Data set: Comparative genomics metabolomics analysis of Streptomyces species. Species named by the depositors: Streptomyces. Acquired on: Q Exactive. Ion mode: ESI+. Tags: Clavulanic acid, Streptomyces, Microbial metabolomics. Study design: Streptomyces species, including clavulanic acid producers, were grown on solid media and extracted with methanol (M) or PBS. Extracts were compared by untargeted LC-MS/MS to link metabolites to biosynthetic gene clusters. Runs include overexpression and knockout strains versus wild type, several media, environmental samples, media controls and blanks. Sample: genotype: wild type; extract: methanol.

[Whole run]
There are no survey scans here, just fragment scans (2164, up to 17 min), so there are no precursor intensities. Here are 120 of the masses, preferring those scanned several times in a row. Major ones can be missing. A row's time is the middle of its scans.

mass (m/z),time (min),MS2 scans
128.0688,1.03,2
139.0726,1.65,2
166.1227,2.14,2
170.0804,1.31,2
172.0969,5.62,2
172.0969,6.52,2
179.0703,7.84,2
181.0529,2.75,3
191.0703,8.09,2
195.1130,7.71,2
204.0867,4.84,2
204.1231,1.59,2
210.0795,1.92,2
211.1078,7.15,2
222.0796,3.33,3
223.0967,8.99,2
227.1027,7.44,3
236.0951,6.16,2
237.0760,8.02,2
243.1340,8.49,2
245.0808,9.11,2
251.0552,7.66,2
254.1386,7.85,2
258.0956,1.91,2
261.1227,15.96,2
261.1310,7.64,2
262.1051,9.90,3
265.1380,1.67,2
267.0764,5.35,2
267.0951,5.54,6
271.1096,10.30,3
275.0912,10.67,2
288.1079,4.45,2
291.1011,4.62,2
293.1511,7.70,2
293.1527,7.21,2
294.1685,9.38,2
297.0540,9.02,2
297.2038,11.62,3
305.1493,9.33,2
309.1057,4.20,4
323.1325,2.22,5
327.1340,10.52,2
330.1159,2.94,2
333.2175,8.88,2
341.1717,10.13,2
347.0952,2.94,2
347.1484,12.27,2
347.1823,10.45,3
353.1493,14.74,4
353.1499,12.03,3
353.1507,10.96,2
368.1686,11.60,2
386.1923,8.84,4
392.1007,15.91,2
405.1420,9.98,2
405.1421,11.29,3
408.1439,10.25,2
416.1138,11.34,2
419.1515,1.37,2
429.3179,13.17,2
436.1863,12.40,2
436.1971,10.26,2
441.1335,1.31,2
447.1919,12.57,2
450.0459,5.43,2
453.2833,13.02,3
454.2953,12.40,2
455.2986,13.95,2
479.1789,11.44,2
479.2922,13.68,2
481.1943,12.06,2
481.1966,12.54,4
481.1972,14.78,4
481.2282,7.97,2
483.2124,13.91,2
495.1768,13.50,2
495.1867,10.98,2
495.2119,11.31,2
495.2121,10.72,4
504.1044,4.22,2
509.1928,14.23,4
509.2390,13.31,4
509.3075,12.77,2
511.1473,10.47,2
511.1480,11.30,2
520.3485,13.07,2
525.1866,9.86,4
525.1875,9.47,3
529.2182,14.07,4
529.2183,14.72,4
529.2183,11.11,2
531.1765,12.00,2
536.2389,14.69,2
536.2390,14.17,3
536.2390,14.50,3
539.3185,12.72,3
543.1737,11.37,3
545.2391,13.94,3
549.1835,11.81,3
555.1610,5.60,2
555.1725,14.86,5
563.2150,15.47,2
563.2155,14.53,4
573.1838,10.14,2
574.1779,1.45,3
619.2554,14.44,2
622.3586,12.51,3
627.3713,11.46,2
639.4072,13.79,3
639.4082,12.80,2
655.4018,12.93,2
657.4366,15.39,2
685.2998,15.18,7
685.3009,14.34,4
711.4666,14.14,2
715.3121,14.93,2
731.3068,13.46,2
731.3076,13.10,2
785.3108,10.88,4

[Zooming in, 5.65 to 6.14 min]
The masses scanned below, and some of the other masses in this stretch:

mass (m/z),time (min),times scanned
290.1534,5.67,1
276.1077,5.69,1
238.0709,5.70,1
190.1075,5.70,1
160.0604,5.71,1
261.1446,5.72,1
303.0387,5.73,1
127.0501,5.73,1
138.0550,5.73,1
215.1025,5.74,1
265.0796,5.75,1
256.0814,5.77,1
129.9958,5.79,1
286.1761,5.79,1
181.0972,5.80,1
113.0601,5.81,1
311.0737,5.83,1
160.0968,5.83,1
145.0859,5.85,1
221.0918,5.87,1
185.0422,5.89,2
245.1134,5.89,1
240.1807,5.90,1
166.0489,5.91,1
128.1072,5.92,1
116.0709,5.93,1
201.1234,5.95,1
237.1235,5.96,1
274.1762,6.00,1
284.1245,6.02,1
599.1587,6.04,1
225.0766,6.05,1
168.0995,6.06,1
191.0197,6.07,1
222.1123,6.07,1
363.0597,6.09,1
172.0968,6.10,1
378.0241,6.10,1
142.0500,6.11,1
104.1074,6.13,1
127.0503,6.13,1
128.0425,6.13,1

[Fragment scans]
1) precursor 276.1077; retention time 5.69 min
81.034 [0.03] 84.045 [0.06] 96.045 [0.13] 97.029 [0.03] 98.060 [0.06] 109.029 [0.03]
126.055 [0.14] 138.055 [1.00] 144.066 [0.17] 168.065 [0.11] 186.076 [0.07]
[M+H-H2O]+ of C11H19NO8, probably N-Acetylmuramic Acid, CC(=O)NC1C(O)OC(CO)C(O)C1OC(C)C(=O)O.
Peak formulas, by exact mass: m/z 84.045 C4H6NO+ | m/z 96.045 C5H6NO+ | m/z 98.060 C5H8NO+ | m/z 126.055 C6H8NO2+ | m/z 138.055 C7H8NO2+ | m/z 144.066 C6H10NO3+ | m/z 168.065 C8H10NO3+ | m/z 186.076 C8H12NO4+ (C3H6O3 lost)
Structure candidates, most likely first: 0.77 N-Acetylmuramic Acid, CC(=O)NC1C(O)OC(CO)C(O)C1OC(C)C(=O)O as [M+H-H2O]+ | 0.13 CC(O)=NC1C2OCC(O2)C(O)C1OC(C)C(=O)O as [M+H]+ | 0.10 something else

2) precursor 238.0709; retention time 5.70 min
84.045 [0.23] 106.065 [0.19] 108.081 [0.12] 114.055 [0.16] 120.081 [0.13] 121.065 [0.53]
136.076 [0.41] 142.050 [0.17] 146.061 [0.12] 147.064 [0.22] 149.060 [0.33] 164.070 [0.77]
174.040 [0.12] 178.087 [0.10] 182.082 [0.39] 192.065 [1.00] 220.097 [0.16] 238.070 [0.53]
Likely formula C11H11NO5 ([M+H]+, ion C11H12NO5+).
Peak formulas, by exact mass: m/z 84.045 C4H6NO+ | m/z 106.065 C7H8N+ | m/z 108.081 C7H10N+ | m/z 114.055 C5H8NO2+ | m/z 120.081 C8H10N+ | m/z 121.065 C8H9O+ | m/z 136.076 C8H10NO+ | m/z 142.050 C6H8NO3+ (C5H4O2 lost) | m/z 146.061 C9H8NO+ (C2H4O4 lost) | m/z 149.060 C9H9O2+ (C2H3NO3 lost) | m/z 164.070 C9H10NO2+ (C2H2O3 lost) | m/z 174.040 C6H8NO5+ (C5H4 lost) | m/z 182.082 C9H12NO3+ (C2O2 lost) | m/z 192.065 C10H10NO3+ (CH2O2 lost) | m/z 238.070 C11H12NO5+ precursor

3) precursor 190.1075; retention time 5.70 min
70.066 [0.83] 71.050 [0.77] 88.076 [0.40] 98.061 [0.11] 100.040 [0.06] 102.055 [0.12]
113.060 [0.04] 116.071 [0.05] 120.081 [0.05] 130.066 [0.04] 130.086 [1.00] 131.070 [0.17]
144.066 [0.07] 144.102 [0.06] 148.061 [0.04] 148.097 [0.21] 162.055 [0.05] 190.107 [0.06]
Ion formula C8H16NO4+; adduct and structure open.
Peak formulas, by exact mass: m/z 70.066 C4H8N+ | m/z 71.050 C4H7O+ | m/z 88.076 C4H10NO+ | m/z 98.061 C5H8NO+ (C3H8O3 lost) | m/z 100.040 C4H6NO2+ (C4H10O2 lost) | m/z 102.055 C4H8NO2+ (C4H8O2 lost) | m/z 116.071 C5H10NO2+ (C3H6O2 lost) | m/z 130.086 C6H12NO2+ (C2H4O2 lost) | m/z 131.070 C6H11O3+ (C2H5NO lost) | m/z 144.066 C6H10NO3+ (C2H6O lost) | m/z 144.102 C7H14NO2+ (CH2O2 lost) | m/z 148.097 C6H14NO3+ (C2H2O lost) | m/z 190.107 C8H16NO4+ precursor

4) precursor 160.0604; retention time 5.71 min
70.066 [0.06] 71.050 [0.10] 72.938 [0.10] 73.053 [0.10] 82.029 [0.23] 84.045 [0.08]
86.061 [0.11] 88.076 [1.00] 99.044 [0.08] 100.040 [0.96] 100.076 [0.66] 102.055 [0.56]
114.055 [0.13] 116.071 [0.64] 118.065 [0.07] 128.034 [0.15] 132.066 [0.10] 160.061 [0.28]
Likely formula C6H9NO4 ([M+H]+, ion C6H10NO4+).
Peak formulas, by exact mass: m/z 70.066 C4H8N+ (C2H2O4 lost) | m/z 71.050 C4H7O+ (C2H3NO3 lost) | m/z 82.029 C4H4NO+ (C2H6O3 lost) | m/z 84.045 C4H6NO+ (C2H4O3 lost) | m/z 86.061 C4H8NO+ (C2H2O3 lost) | m/z 88.076 C4H10NO+ (C2O3 lost) | m/z 99.044 C5H7O2+ (CH3NO2 lost) | m/z 100.040 C4H6NO2+ (C2H4O2 lost) | m/z 102.055 C4H8NO2+ (C2H2O2 lost) | m/z 114.055 C5H8NO2+ (CH2O2 lost) | m/z 116.071 C5H10NO2+ (CO2 lost) | m/z 128.034 C5H6NO3+ (CH4O lost) | m/z 132.066 C5H10NO3+ (CO lost) | m/z 160.061 C6H10NO4+ precursor

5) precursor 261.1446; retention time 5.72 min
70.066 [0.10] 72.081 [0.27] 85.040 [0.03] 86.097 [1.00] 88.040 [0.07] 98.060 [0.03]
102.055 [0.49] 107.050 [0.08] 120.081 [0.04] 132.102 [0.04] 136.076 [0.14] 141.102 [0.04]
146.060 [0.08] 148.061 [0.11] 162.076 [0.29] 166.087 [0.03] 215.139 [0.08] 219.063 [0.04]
Likely formula C11H20N2O5 ([M+H]+, ion C11H21N2O5+). Likely class: Carboxylic acids and derivatives.
Peak formulas, by exact mass: m/z 70.066 C4H8N+ | m/z 72.081 C4H10N+ | m/z 86.097 C5H12N+ | m/z 88.040 C3H6NO2+ | m/z 102.055 C4H8NO2+ | m/z 107.050 C7H7O+ | m/z 120.081 C8H10N+ | m/z 132.102 C6H14NO2+ | m/z 136.076 C8H10NO+ | m/z 141.102 C7H13N2O+ | m/z 146.060 C9H8NO+ | m/z 148.061 C5H10NO4+ | m/z 162.076 C6H12NO4+ (C5H9NO lost) | m/z 215.139 C10H19N2O3+ (CH2O2 lost)

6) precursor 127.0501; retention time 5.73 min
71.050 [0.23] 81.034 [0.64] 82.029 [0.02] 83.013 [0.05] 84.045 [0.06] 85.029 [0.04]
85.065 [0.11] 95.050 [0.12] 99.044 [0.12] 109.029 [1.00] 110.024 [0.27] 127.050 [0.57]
Ion formula C5H7N2O2+; adduct and structure open.

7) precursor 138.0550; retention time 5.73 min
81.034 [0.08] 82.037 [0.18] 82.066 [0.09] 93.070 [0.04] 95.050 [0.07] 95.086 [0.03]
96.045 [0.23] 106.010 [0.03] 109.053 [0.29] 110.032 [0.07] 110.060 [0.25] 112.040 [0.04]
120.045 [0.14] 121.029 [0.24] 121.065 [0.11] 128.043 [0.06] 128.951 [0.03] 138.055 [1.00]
Ion formula C7H8NO2+; adduct and structure open.
Peak formulas, by exact mass: m/z 81.034 C5H5O+ (C2H3NO lost) | m/z 82.066 C5H8N+ (C2O2 lost) | m/z 95.050 C6H7O+ (HNCO lost) | m/z 96.045 C5H6NO+ (C2H2O lost) | m/z 109.053 C6H7NO+• | m/z 110.060 C6H8NO+ (CO lost) | m/z 112.040 C5H6NO2+ (C2H2 lost) | m/z 120.045 C7H6NO+ (H2O lost) | m/z 121.029 C7H5O2+ (NH3 lost) | m/z 138.055 C7H8NO2+ precursor

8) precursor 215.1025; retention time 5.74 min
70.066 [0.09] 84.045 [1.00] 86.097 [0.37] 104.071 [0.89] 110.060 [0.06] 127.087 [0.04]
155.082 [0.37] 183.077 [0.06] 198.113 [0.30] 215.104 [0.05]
Likely formula C9H14N2O4 ([M+H]+, ion C9H15N2O4+).
Peak formulas, by exact mass: m/z 70.066 C4H8N+ | m/z 84.045 C4H6NO+ | m/z 86.097 C5H12N+ | m/z 104.071 C4H10NO2+ | m/z 110.060 C6H8NO+ | m/z 155.082 C7H11N2O2+ (C2H4O2 lost) | m/z 183.077 C8H11N2O3+ (CH4O lost) | m/z 215.104 C9H15N2O4+ precursor
Structure candidates for C9H14N2O4 [M+H]+, most likely first: 0.19 COC(=O)C(C)NC(=O)C1CCC(=O)N1 | 0.81 something else

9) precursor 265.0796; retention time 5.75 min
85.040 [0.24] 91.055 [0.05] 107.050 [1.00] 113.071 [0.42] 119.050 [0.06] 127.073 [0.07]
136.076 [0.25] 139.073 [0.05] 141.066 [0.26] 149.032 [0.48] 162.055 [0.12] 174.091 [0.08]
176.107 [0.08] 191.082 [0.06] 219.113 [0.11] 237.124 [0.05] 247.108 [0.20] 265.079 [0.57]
Likely Thymidine, Cc1cn(C2CC(O)C(CO)O2)c(=O)[nH]c1=O or a close isomer (C10H14N2O5, [M+Na]+).
Peak formulas, by exact mass: m/z 85.040 C3H5N2O+ | m/z 91.055 C7H7+ | m/z 107.050 C7H7O+ | m/z 113.071 C5H9N2O+ | m/z 119.050 C8H7O+ | m/z 136.076 C8H10NO+ | m/z 141.066 C6H9N2O2+ | m/z 149.032 C5H6N2NaO2+ | m/z 162.055 C9H8NO2+ | m/z 191.082 C10H11N2O2+ | m/z 265.079 C10H14N2NaO5+ precursor
Structure candidates for C10H14N2O5 [M+Na]+, most likely first: 0.37 Thymidine, Cc1cn(C2CC(O)C(CO)O2)c(=O)[nH]c1=O | 0.03 Cc1cn(C2OCC(O)C2CO)c(=O)nc1O | 0.60 something else

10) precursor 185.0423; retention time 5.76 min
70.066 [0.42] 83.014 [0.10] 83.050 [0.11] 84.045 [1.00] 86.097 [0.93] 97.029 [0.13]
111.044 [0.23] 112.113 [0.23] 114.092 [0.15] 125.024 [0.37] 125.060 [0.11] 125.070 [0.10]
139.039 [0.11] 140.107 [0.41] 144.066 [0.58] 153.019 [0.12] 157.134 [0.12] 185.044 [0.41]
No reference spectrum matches. Formula: undetermined. Fragments with one fitting formula: 83.050 C5H7O+.

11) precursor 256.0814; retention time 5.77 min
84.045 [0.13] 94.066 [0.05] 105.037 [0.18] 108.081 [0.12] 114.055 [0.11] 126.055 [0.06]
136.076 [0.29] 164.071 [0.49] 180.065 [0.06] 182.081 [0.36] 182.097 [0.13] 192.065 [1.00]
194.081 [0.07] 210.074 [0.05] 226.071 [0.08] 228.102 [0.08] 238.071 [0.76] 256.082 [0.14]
Ion formula C11H14NO6+; adduct and structure open. Likely class: Carboxylic acids and derivatives.
Peak formulas, by exact mass: m/z 84.045 C4H6NO+ | m/z 94.066 C6H8N+ | m/z 108.081 C7H10N+ | m/z 114.055 C5H8NO2+ | m/z 126.055 C6H8NO2+ | m/z 136.076 C8H10NO+ | m/z 164.071 C9H10NO2+ (C2H4O4 lost) | m/z 180.065 C9H10NO3+ (C2H4O3 lost) | m/z 182.081 C9H12NO3+ (C2H2O3 lost) | m/z 192.065 C10H10NO3+ (CH2O2 + H2O lost) | m/z 194.081 C10H12NO3+ (CH2O3 lost) | m/z 226.071 C10H12NO5+ (CH2O lost) | m/z 238.071 C11H12NO5+ (H2O lost) | m/z 256.082 C11H14NO6+ precursor

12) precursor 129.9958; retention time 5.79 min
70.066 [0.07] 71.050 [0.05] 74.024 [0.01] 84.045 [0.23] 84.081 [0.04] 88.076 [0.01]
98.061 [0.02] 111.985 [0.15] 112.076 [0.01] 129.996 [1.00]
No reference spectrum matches. Formula: undetermined. Losses from the precursor: H2O to 111.985.

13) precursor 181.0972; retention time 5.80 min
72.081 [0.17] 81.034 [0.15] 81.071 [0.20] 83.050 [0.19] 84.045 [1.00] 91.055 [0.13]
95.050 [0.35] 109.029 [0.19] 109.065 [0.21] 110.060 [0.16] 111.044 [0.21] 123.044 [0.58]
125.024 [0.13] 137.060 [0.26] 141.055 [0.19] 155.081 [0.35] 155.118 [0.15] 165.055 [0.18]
Tentative composition C9H13N2O2+.
Peak formulas, by exact mass: m/z 72.081 C4H10N+ | m/z 81.034 C5H5O+ | m/z 81.071 C6H9+ | m/z 83.050 C5H7O+ (C4H6N2O lost) | m/z 84.045 C4H6NO+ (C5H7NO lost) | m/z 91.055 C7H7+ (C2H6N2O2 lost) | m/z 95.050 C6H7O+ (C3H6N2O lost) | m/z 109.029 C6H5O2+ (C3H8N2 lost) | m/z 109.065 C7H9O+ (C2H4N2O lost) | m/z 110.060 C6H8NO+ (C3H5NO lost) | m/z 111.044 C6H7O2+ (C3H6N2 lost) | m/z 123.044 C7H7O2+ (C2H6N2 lost) | m/z 137.060 C8H9O2+ (CH4N2 lost) | m/z 155.081 C7H11N2O2+ (C2H2 lost)

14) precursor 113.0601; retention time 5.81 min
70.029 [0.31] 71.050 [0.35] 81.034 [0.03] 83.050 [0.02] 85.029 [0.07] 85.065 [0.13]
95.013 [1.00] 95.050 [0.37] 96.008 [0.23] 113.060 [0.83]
Tentative composition C6H9O2+. This scan alone may not settle the call.

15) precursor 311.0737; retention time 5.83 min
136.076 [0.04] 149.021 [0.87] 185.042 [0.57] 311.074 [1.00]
Likely formula C12H16O8 ([M+Na]+, ion C12H16NaO8+). Likely class: Organooxygen compounds.
Peak formulas, by exact mass: m/z 149.021 C6H6NaO3+ | m/z 185.042 C6H10NaO5+ | m/z 311.074 C12H16NaO8+ precursor
Structure candidates for C12H16O8 [M+Na]+, most likely first: 0.10 Glucosylisomaltol, CC(=O)c1occc1OC1OC(CO)C(O)C(O)C1O | 0.09 Cc1occc(=O)c1OC1OC(CO)C(O)C(O)C1O | 0.81 something else

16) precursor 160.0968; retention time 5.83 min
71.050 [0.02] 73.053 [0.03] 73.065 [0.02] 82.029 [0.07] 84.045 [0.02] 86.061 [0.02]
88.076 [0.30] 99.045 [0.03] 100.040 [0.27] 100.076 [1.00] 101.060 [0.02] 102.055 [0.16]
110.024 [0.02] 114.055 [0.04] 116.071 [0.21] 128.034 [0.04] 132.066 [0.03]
Likely formula C7H13NO3 ([M+H]+, ion C7H14NO3+).
Peak formulas, by exact mass: m/z 82.029 C4H4NO+ | m/z 88.076 C4H10NO+ (C3H4O2 lost) | m/z 100.040 C4H6NO2+ (C3H8O lost) | m/z 100.076 C5H10NO+ (C2H4O2 lost) | m/z 102.055 C4H8NO2+ (C3H6O lost) | m/z 116.071 C5H10NO2+ (C2H4O lost)

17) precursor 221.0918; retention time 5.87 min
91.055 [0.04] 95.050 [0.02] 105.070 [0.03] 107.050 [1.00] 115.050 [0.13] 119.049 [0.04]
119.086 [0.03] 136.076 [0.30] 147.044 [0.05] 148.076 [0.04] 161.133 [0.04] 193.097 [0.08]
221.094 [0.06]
Likely O=C1CNC(=O)C(Cc2ccc(O)cc2)N1 or a close isomer (C11H12N2O3, [M+H]+). Likely class: Carboxylic acids and derivatives.
Peak formulas, by exact mass: m/z 107.050 C7H7O+ | m/z 115.050 C4H7N2O2+ | m/z 136.076 C8H10NO+ (C3H3NO2 lost) | m/z 147.044 C9H7O2+ (C2H6N2O lost) | m/z 193.097 C10H13N2O2+ (CO lost) | m/z 221.094 C11H13N2O3+ precursor

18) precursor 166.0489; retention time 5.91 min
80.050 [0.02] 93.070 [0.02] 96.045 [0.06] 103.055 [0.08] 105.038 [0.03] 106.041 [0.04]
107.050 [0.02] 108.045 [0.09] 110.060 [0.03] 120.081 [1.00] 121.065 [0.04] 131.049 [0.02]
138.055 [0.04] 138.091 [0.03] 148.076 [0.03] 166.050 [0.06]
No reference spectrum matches. Formula: undetermined. Fragments with one fitting formula: 108.045 C6H6NO+, 103.055 C8H7+, 96.045 C5H6NO+.

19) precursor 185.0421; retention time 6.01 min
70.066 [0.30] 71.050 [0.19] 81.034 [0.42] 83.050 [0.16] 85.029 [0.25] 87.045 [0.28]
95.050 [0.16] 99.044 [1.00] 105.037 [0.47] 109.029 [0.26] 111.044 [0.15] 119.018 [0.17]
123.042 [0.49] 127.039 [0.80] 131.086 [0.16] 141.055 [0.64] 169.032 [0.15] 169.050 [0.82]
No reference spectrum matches. Formula: undetermined. Fragments with one fitting formula: 99.044 C5H7O2+, 87.045 C4H7O2+, 85.029 C4H5O2+, 83.050 C5H7O+, 71.050 C4H7O+.

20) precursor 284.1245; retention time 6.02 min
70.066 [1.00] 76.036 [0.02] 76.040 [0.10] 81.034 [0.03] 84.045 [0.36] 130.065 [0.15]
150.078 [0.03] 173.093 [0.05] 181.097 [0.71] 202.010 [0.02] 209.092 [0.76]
Likely formula C12H17N3O5 ([M+H]+, ion C12H18N3O5+).
Peak formulas, by exact mass: m/z 70.066 C4H8N+ | m/z 76.040 C2H6NO2+ | m/z 84.045 C4H6NO+ | m/z 130.065 C9H8N+ | m/z 173.093 C7H13N2O3+ | m/z 181.097 C9H13N2O2+ | m/z 209.092 C10H13N2O3+ (C2H5NO2 lost)
Structure candidates for C12H17N3O5 [M+H]+, most likely first: 0.16 O=C(O)CNC(=O)C1CCCN1C(=O)C1CCC(=O)N1 (in silico) | 0.06 O=C1CCC(C(=O)NCC(=O)N2CCCC2C(=O)O)N1 | 0.78 something else

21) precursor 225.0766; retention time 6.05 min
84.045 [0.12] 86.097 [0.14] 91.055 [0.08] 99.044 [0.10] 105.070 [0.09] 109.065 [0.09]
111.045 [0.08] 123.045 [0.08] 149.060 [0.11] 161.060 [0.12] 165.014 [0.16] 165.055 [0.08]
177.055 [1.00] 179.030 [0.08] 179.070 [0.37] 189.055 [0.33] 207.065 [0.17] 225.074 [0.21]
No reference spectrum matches. Formula: undetermined. Fragments with one fitting formula: 123.045 C7H7O2+, 111.045 C6H7O2+, 109.065 C7H9O+, 105.070 C8H9+, 99.044 C5H7O2+, 91.055 C7H7+, 84.045 C4H6NO+.

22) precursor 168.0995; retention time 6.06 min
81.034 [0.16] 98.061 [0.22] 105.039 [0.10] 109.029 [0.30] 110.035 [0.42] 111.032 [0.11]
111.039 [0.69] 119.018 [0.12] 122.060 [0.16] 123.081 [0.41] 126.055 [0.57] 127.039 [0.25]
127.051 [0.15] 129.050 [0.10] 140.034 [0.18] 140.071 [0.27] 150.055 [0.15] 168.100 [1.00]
Ion formula C7H15NNaO2+; adduct and structure open. This ion alone may not settle the call. Some main peaks are unassigned, so the spectrum may be mixed.

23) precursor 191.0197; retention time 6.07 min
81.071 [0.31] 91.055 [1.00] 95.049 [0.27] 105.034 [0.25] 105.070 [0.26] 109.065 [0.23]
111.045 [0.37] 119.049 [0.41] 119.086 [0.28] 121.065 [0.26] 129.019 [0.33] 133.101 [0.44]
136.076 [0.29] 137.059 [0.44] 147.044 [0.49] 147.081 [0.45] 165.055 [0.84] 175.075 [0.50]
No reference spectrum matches. Formula: undetermined. Fragments with one fitting formula: 129.019 C5H5O4+.

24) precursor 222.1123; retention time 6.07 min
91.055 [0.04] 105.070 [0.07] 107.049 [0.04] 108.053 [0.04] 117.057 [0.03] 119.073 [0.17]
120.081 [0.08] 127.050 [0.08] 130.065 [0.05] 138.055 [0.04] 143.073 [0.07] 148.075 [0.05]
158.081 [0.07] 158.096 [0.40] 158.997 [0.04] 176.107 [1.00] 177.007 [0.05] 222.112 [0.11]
[M+H]+ of C12H15NO3; best candidate, uncertain: 2-(2-oxopropylamino)-3-phenylpropanoic acid, CC(=O)CNC(Cc1ccccc1)C(=O)O. Likely class: Carboxylic acids and derivatives.
Peak formulas, by exact mass: m/z 91.055 C7H7+ | m/z 105.070 C8H9+ | m/z 107.049 C7H7O+ | m/z 119.073 C8H9N+• | m/z 120.081 C8H10N+ | m/z 130.065 C9H8N+ (C3H8O3 lost) | m/z 138.055 C7H8NO2+ (C5H8O lost) | m/z 148.075 C9H10NO+ (C3H6O2 lost) | m/z 158.081 C7H12NO3+ (C5H4 lost) | m/z 158.096 C11H12N+ (CH2O2 + H2O lost) | m/z 176.107 C11H14NO+ (CH2O2 lost) | m/z 222.112 C12H16NO3+ precursor
Structure candidates for C12H15NO3 [M+H]+, most likely first: 0.62 2-(2-oxopropylamino)-3-phenylpropanoic acid, CC(=O)CNC(Cc1ccccc1)C(=O)O | 0.38 something else

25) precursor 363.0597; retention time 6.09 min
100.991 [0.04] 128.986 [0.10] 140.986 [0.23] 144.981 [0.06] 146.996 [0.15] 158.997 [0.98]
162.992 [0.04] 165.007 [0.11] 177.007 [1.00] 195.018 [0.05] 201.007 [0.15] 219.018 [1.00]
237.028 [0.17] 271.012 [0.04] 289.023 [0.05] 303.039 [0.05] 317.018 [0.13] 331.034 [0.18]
Likely metal adduct ion.

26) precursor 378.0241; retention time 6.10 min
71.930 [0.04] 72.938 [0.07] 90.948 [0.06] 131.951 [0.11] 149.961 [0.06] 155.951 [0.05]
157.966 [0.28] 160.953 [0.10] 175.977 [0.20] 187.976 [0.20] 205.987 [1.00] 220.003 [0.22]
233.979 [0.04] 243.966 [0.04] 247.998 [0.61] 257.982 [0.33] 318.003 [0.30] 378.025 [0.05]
Likely inorganic or metal-containing ion.

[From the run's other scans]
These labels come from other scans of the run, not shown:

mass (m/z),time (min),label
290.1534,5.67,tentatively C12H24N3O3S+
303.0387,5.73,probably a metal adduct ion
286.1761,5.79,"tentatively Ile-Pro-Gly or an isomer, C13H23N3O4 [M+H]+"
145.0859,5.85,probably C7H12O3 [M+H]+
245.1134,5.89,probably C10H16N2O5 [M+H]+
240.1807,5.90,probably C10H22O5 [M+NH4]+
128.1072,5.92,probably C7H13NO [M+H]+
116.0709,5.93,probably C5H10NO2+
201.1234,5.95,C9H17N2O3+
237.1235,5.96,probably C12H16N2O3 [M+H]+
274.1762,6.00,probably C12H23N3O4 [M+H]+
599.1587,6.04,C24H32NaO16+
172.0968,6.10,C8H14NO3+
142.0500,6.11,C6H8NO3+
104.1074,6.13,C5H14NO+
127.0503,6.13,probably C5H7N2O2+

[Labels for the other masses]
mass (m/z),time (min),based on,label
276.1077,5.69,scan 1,"likely N-Acetylmuramic Acid, C11H19NO8 [M+H-H2O]+"
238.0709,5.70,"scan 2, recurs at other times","probably C11H11NO5 [M+H]+ (perhaps background, or a peak's tail)"
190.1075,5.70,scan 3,C8H16NO4+
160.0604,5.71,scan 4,probably C6H9NO4 [M+H]+
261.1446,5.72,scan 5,probably C11H20N2O5 [M+H]+
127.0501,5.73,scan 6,probably C5H7N2O2+
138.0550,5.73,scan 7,C7H8NO2+
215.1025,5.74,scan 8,probably C9H14N2O4 [M+H]+
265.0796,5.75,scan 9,"likely Thymidine or an isomer, C10H14N2O5 [M+Na]+"
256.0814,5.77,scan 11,C11H14NO6+
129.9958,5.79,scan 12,unlabelled
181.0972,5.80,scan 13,tentatively C9H13N2O2+
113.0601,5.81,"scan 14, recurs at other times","tentatively C6H9O2+ (perhaps background, or a peak's tail)"
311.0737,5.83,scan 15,probably C12H16O8 [M+Na]+
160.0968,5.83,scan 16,probably C7H13NO3 [M+H]+
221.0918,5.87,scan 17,"likely O=C1CNC(=O)C(Cc2ccc(O)cc2)N1 or an isomer, C11H12N2O3 [M+H]+"
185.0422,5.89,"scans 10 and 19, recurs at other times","unlabelled (perhaps background, or a peak's tail)"
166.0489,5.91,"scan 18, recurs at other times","unlabelled (perhaps background, or a peak's tail)"
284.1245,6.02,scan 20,probably C12H17N3O5 [M+H]+
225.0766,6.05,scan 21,unlabelled
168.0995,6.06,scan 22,probably C7H15NNaO2+ (the spectrum may be mixed)
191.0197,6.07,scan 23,unlabelled
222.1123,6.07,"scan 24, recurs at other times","tentatively 2-(2-oxopropylamino)-3-phenylpropanoic acid, C12H15NO3 [M+H]+ (perhaps background, or a peak's tail)"
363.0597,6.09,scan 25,probably a metal adduct ion
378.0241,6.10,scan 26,probably an inorganic or metal-containing ion
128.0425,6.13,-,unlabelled